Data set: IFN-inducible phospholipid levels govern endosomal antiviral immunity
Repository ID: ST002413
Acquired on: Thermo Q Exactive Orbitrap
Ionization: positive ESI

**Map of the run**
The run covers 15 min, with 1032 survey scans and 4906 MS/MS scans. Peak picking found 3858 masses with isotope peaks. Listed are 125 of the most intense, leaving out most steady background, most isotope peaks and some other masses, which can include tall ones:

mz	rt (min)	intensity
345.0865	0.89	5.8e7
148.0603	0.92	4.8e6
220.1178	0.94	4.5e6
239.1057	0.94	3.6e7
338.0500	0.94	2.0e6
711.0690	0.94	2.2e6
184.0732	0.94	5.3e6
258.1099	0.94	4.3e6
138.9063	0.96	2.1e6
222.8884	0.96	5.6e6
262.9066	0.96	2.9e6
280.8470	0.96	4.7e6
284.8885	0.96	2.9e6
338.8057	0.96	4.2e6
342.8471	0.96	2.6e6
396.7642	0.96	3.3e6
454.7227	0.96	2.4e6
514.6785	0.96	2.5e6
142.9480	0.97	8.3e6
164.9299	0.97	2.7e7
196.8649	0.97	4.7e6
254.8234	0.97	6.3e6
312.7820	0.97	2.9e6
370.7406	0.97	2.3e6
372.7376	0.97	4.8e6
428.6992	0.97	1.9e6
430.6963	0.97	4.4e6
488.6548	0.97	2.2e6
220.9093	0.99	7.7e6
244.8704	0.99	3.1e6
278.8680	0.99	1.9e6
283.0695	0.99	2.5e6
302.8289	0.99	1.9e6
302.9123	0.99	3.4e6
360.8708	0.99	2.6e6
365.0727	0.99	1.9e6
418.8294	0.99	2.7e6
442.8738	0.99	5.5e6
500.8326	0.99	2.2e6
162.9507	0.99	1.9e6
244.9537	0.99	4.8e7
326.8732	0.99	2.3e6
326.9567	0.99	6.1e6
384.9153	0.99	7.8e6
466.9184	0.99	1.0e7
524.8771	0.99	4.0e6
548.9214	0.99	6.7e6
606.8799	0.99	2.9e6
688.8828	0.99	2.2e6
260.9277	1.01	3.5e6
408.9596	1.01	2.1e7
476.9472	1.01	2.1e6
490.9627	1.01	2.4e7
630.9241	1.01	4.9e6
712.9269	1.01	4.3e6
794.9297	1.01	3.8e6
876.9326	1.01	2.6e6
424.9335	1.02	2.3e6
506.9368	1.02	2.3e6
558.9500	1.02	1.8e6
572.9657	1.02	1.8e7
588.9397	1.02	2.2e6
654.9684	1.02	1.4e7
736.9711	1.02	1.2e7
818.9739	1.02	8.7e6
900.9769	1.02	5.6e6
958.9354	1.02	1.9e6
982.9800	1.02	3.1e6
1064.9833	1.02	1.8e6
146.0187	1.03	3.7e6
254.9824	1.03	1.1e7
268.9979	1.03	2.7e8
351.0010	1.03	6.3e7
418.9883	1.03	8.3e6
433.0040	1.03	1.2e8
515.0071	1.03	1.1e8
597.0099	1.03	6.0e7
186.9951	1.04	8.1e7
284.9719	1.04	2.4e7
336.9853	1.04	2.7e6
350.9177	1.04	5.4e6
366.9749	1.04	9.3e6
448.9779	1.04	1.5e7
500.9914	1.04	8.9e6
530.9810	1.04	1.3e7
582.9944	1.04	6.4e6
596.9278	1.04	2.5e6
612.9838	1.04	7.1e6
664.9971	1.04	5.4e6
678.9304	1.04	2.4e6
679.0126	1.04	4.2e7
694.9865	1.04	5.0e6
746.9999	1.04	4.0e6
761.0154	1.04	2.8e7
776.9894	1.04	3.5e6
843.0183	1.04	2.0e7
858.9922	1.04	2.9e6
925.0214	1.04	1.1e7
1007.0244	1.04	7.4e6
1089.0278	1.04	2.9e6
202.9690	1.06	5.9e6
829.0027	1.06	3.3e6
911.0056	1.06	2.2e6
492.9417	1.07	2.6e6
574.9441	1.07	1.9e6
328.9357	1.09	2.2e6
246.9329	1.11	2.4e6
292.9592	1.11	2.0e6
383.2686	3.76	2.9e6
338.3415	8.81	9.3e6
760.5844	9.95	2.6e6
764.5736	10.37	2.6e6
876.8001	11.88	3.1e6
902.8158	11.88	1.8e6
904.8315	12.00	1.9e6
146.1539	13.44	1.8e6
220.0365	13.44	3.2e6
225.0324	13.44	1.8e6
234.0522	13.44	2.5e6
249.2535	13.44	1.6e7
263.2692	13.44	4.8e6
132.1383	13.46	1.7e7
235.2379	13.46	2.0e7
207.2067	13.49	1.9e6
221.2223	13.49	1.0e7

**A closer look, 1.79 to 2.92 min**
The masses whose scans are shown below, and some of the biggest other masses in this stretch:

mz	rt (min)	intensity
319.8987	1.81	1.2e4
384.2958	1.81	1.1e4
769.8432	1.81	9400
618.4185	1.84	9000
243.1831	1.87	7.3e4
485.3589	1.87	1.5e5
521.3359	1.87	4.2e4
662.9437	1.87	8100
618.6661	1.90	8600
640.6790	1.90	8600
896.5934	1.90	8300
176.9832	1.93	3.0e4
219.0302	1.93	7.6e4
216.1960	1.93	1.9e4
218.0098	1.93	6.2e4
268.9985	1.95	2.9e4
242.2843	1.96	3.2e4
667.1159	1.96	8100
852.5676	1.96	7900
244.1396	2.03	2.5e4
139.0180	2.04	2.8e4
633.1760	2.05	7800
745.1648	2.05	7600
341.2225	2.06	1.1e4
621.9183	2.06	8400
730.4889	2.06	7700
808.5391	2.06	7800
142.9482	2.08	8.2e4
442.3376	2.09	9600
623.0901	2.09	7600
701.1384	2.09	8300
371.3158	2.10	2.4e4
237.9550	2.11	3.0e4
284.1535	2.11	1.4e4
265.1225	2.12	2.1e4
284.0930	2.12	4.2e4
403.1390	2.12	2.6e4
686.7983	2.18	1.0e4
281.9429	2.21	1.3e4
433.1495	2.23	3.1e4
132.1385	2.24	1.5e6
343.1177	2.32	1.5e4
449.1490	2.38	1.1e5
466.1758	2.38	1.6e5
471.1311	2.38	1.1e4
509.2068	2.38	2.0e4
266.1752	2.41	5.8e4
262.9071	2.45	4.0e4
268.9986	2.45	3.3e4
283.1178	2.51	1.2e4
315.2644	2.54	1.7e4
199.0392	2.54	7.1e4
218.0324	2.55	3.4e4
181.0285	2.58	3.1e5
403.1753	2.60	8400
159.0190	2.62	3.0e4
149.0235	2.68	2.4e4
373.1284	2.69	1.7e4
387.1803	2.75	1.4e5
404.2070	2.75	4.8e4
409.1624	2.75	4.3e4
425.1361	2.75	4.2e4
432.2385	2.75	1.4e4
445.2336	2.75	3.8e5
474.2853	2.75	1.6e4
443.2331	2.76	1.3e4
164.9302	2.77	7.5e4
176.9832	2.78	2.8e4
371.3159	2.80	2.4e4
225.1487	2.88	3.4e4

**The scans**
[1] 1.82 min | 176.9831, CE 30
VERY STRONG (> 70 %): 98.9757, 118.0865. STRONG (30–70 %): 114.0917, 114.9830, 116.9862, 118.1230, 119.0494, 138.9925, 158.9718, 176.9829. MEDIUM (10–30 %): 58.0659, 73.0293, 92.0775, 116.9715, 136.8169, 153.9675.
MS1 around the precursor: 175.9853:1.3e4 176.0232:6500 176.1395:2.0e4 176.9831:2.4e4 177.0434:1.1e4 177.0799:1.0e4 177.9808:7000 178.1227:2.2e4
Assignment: No confident match or formula. The spectrum may be mixed.

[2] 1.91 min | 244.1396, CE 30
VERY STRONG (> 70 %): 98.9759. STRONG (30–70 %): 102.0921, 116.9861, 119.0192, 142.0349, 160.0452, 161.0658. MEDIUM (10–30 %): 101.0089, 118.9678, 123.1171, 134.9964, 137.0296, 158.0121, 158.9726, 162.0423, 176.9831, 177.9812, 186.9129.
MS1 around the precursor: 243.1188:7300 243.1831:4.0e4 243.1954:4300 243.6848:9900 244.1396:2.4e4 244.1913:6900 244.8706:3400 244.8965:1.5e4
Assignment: Not annotated. The spectrum may be mixed.

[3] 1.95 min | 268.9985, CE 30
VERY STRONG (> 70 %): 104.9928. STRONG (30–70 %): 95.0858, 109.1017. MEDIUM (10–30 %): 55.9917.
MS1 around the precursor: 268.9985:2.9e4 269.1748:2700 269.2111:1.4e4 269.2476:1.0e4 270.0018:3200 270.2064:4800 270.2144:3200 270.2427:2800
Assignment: Probably not a sample metabolite as such: salt cluster ion, C6H9O6Na4+. This scan alone may not settle the call. The spectrum may be mixed.

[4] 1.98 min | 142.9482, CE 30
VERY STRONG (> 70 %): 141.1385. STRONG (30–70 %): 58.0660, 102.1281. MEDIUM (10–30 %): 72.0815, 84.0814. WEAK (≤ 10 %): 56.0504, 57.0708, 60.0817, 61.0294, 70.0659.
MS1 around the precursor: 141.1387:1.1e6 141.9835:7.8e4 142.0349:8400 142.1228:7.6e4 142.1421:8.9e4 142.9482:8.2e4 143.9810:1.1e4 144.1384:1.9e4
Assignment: No annotation.

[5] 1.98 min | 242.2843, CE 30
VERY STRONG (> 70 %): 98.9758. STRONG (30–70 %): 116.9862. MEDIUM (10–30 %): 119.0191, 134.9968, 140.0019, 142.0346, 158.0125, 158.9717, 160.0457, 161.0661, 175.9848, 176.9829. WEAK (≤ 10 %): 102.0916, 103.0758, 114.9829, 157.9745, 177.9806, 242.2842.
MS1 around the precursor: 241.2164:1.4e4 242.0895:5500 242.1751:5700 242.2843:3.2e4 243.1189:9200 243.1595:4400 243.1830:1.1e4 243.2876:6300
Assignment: Not annotated.

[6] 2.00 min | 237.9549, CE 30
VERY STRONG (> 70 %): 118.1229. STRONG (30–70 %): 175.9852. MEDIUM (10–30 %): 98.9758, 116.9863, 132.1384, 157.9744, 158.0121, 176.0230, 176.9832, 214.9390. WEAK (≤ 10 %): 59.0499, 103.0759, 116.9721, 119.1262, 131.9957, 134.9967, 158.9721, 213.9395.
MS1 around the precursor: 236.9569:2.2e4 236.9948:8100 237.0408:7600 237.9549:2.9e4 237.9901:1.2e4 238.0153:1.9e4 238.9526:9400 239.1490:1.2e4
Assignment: Not annotated. The spectrum may be mixed.

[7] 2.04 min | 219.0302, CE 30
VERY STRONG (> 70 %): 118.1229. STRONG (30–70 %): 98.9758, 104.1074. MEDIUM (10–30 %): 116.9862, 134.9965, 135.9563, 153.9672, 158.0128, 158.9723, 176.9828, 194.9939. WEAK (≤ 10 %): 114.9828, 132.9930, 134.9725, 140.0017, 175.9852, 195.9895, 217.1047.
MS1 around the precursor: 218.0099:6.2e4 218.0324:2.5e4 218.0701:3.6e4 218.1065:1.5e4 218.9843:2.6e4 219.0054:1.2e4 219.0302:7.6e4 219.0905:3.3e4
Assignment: No confident match or formula. The spectrum may be mixed.

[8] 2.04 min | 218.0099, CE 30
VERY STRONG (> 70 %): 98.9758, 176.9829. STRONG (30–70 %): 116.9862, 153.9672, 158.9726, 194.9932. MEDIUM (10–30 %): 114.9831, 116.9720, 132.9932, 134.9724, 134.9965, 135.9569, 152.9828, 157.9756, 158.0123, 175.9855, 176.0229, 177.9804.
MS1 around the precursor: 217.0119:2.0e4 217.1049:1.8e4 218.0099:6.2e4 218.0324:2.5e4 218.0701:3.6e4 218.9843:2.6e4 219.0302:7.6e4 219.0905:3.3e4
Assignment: Likely inorganic or metal-containing ion. The spectrum may be mixed.

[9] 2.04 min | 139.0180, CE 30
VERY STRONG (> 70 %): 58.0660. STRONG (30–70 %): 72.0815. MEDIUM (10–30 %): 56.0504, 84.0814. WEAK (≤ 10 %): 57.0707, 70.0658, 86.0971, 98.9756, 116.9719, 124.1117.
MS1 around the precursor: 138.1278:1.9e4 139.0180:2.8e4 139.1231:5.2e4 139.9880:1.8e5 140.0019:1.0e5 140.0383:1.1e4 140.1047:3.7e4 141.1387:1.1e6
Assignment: No confident match or formula. The spectrum may be mixed.

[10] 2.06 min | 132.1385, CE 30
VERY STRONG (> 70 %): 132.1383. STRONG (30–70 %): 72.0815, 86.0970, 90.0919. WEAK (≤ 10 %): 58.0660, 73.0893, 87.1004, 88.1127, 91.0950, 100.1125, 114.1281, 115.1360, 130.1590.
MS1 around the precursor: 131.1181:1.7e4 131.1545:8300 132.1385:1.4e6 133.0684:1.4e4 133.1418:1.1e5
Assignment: Likely formula C7H17NO ([M+H]+, ion C7H18NO+). Class: Organonitrogen compounds.
Ranked candidates for C7H17NO [M+H]+: N-methyl-N-propylpropan-1-amine oxide, CCC[N+](C)([O-])CCC (in silico): 13%; not listed: 87%
Assigned peaks: m/z 58.0660 C3H8N+ (loss of C4H10O); m/z 72.0815 C4H10N+ (loss of C3H8O); m/z 86.0970 C5H12N+ (loss of C2H6O); m/z 88.1127 C5H14N+ (loss of C2H4O); m/z 90.0919 C4H12NO+ (loss of C3H6); m/z 100.1125 C6H14N+ (loss of CH4O); m/z 114.1281 C7H16N+ (loss of H2O); m/z 132.1383 precursor

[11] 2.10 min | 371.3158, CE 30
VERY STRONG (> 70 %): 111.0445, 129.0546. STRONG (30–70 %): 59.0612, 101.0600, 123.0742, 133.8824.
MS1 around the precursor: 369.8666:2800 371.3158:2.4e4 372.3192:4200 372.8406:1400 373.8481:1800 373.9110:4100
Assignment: [M+H]+ of C22H42O4; a weak lead is Dioctyl adipate, CCCCCCCCOC(=O)CCCCC(=O)OCCCCCCCC or something close to it.
Assigned peaks: m/z 101.0600 C5H9O2+; m/z 111.0445 C6H7O2+; m/z 129.0546 C6H9O3+

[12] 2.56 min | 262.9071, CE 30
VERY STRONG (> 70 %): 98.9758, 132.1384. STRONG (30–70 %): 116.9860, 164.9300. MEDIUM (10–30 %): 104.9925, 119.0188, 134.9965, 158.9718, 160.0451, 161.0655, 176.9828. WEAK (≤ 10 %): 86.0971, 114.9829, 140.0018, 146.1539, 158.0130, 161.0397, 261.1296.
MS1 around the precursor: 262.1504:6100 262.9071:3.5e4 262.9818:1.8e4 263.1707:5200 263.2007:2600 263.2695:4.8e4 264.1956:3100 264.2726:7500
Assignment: Losses from the precursor: H3PO4 to 164.9300. The spectrum may be mixed.

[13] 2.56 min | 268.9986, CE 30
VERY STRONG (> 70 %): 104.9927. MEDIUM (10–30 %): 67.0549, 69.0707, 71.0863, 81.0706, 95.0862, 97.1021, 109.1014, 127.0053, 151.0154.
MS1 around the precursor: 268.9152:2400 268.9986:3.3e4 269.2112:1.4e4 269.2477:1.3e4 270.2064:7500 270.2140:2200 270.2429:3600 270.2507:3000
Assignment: Probably not a sample metabolite as such: salt cluster ion, C6H9O6Na4+.

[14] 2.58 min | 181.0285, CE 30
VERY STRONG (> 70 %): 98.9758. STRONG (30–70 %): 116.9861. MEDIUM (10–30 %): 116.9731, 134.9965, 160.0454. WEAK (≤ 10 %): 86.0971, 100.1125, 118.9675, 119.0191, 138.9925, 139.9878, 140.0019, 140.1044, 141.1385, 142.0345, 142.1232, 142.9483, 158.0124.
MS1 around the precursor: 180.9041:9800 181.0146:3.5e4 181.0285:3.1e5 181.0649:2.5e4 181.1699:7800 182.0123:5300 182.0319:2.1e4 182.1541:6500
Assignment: Probably not a sample metabolite as such: calcium adduct ion, CaC6H9N2O2+.

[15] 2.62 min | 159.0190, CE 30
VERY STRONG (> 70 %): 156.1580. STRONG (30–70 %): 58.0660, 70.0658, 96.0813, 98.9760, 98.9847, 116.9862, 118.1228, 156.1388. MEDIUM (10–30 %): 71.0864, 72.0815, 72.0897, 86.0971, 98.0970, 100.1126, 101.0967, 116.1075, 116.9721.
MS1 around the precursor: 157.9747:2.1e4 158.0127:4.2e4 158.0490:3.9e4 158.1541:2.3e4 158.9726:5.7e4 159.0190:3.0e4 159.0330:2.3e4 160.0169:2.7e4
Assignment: Unknown. The spectrum may be mixed.

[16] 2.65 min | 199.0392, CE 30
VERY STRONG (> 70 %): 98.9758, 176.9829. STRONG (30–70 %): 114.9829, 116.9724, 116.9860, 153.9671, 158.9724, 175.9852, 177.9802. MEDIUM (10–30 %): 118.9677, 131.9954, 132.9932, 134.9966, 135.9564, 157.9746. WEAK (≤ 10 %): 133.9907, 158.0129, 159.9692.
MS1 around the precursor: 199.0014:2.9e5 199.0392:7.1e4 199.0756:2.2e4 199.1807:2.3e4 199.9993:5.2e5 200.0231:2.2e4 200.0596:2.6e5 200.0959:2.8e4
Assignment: Likely inorganic or metal-containing ion. The spectrum may be mixed.

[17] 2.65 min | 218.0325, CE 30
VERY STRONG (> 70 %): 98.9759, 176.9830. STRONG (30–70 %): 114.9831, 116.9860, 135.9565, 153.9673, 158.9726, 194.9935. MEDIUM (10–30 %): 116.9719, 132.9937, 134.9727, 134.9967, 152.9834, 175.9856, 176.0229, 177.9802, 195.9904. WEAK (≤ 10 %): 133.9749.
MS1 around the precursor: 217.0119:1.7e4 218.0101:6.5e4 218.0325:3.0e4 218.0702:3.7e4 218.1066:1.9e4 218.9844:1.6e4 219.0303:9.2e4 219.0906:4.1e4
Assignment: Likely inorganic or metal-containing ion. The spectrum may be mixed.

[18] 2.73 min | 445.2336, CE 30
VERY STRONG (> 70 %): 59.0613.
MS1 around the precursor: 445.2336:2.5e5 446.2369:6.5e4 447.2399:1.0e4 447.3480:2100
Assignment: Ion formula probably C24H33N2O6+. Another ion of the same compound would help confirm this.
Assigned peaks: m/z 59.0613 C2H7N2+

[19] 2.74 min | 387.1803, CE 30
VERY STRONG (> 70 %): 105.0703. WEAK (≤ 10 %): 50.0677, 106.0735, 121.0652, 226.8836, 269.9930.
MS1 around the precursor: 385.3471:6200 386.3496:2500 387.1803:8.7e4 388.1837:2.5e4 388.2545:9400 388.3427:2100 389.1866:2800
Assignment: Tentatively Cc1ccc(C2OC3COC(c4ccc(C)cc4)OC3C(C(O)CO)O2)cc1 (C22H26O6, [M+H]+).
Ranked candidates for C22H26O6 [M+H]+: Cc1ccc(C2OC3COC(c4ccc(C)cc4)OC3C(C(O)CO)O2)cc1: 50%; Cc1ccc(C2OCC(C3OC(c4ccc(C)cc4)OC3C(O)CO)O2)cc1: 5%; Cc1ccc(C2OCC(C(O)C(O)C3COC(c4ccc(C)cc4)O3)O2)cc1: 4%; not listed: 41%
Assigned peaks: m/z 105.0703 C8H9+; m/z 121.0652 C8H9O+

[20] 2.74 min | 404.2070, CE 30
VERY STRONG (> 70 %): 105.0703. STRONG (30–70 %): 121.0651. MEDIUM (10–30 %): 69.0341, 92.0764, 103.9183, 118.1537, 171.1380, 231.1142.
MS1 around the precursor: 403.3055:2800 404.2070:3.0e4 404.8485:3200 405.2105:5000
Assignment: Elutes with scan 19, and the two masses fit one molecule, C22H26O6, as [M+H]+ there and [M+NH4]+ here. So this ion is probably C22H30NO6+.
Ranked candidates for C22H26O6 [M+NH4]+: Cc1ccc(C2OC3COC(c4ccc(C)cc4)OC3C(C(O)CO)O2)cc1: 47%; Cc1ccc(C2OCC(C(O)C(O)C3COC(c4ccc(C)cc4)O3)O2)cc1: 9%; Cc1ccccc1C1OC2COC(c3ccccc3C)OC2C(C(O)CO)O1: 4%; Cc1ccc(C2OCC(C3OC(c4ccc(C)cc4)OC3C(O)CO)O2)cc1: 3%; not listed: 37%
Assigned peaks: m/z 69.0341 C4H5O+; m/z 105.0703 C8H9+; m/z 121.0651 C8H9O+; m/z 171.1380 C10H19O2+

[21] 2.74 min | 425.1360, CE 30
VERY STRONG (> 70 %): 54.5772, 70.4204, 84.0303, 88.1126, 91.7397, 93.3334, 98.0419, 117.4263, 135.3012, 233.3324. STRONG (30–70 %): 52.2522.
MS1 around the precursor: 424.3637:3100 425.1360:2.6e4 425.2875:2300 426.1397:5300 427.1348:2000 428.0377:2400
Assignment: Comes out with scan 19, and the two masses fit one molecule, C22H26O6, as [M+H]+ there and [M+K]+ here. The ion is then C22H26KO6+.

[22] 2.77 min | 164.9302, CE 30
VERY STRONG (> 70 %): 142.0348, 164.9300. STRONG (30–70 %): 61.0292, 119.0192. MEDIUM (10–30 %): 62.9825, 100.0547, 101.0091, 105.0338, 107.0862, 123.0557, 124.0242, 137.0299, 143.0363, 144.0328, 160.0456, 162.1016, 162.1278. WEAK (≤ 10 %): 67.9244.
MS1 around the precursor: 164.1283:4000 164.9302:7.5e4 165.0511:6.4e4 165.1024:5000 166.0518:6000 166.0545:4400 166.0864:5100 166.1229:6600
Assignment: Unassigned. The spectrum may be mixed.

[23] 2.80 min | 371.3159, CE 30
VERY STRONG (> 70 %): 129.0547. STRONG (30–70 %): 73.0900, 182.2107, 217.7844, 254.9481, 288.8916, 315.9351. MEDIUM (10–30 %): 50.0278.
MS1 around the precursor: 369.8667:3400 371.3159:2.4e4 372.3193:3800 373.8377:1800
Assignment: Ion formula C22H43O4+; adduct and structure open. This scan alone may not settle the call. Much of the strong signal is not assigned to this ion.

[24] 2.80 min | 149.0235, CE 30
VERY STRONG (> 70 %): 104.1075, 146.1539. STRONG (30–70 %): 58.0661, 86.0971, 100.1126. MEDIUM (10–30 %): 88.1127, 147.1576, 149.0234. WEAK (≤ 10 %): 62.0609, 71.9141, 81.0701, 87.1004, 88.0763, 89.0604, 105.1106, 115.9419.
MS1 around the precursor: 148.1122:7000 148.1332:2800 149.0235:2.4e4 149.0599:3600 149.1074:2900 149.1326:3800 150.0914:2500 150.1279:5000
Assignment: Unknown.

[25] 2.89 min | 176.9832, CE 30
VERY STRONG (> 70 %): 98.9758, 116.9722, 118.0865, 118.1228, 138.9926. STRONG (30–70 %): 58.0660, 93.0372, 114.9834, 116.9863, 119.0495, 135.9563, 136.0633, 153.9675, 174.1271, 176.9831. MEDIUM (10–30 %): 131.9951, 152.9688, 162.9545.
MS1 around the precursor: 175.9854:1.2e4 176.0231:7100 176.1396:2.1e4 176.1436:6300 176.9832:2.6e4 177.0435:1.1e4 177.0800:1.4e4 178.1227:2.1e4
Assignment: Unassigned. The spectrum may be mixed.

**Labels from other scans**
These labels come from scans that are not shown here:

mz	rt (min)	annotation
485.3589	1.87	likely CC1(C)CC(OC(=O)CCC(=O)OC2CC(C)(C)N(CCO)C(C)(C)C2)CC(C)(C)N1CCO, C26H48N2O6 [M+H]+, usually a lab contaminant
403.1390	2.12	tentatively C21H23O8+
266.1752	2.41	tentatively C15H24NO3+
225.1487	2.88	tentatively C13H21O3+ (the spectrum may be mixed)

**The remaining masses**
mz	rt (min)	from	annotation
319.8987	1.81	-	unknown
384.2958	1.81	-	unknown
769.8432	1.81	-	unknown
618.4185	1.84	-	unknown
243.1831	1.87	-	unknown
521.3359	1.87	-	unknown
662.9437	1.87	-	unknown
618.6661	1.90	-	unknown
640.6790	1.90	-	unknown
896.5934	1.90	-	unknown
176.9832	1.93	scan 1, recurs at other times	unknown (perhaps background, or a peak's tail)
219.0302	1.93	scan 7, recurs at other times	unknown (perhaps background, or a peak's tail)
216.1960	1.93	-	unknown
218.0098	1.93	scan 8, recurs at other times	probably an inorganic or metal-containing ion (perhaps background, or a peak's tail)
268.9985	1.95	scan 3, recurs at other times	probably a salt cluster ion (perhaps background, or a peak's tail)
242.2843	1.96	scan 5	unknown
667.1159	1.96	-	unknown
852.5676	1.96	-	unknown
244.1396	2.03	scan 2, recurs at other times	unknown (perhaps background, or a peak's tail)
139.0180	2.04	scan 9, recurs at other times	unknown (perhaps background, or a peak's tail)
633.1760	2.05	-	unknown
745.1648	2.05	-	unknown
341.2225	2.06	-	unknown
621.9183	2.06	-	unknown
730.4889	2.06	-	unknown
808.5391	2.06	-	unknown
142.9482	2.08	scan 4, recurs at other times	unknown (perhaps background, or a peak's tail)
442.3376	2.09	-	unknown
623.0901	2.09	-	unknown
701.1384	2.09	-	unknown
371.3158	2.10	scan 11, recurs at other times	tentatively Dioctyl adipate or an isomer, C22H42O4 [M+H]+, usually a lab contaminant (perhaps background, or a peak's tail)
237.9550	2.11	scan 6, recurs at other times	unknown (perhaps background, or a peak's tail)
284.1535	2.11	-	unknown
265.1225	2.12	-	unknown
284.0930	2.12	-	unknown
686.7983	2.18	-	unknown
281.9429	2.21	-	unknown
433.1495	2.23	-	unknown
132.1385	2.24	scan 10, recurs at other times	probably C7H17NO [M+H]+ (perhaps background, or a peak's tail)
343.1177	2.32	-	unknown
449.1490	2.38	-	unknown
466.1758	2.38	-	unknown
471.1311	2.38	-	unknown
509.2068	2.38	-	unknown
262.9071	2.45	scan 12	unknown
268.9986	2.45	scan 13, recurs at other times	probably a salt cluster ion (perhaps background, or a peak's tail)
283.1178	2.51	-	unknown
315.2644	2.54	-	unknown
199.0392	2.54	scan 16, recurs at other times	probably an inorganic or metal-containing ion (perhaps background, or a peak's tail)
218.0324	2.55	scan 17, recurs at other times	probably an inorganic or metal-containing ion (perhaps background, or a peak's tail)
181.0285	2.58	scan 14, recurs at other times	probably a calcium adduct ion (perhaps background, or a peak's tail)
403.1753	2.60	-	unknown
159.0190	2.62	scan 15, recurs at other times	unknown (perhaps background, or a peak's tail)
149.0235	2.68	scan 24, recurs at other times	unknown (perhaps background, or a peak's tail)
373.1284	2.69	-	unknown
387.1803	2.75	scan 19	tentatively Cc1ccc(C2OC3COC(c4ccc(C)cc4)OC3C(C(O)CO)O2)cc1, C22H26O6 [M+H]+
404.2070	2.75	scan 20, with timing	probably [M+NH4]+ of the molecule that gives 387.1803 (C22H26O6)
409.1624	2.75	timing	probably [M+Na]+ of the molecule that gives 387.1803 (C22H26O6)
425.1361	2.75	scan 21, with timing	probably [M+K]+ of the molecule that gives 387.1803 (C22H26O6)
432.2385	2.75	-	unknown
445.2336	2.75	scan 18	tentatively C24H33N2O6+
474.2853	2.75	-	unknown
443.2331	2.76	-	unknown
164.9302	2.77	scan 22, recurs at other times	unknown (perhaps background, or a peak's tail)
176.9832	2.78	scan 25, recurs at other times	unknown (perhaps background, or a peak's tail)
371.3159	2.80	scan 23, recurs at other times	probably C22H43O4+ (the spectrum may be mixed) (perhaps background, or a peak's tail)

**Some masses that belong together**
- At 2.75 min, 4 masses probably come from one molecule, tentatively Cc1ccc(C2OC3COC(c4ccc(C)cc4)OC3C(C(O)CO)O2)cc1 (C22H26O6): 387.1803 [M+H]+, 409.1624 [M+Na]+, 404.2070 [M+NH4]+ and 425.1361 [M+K]+.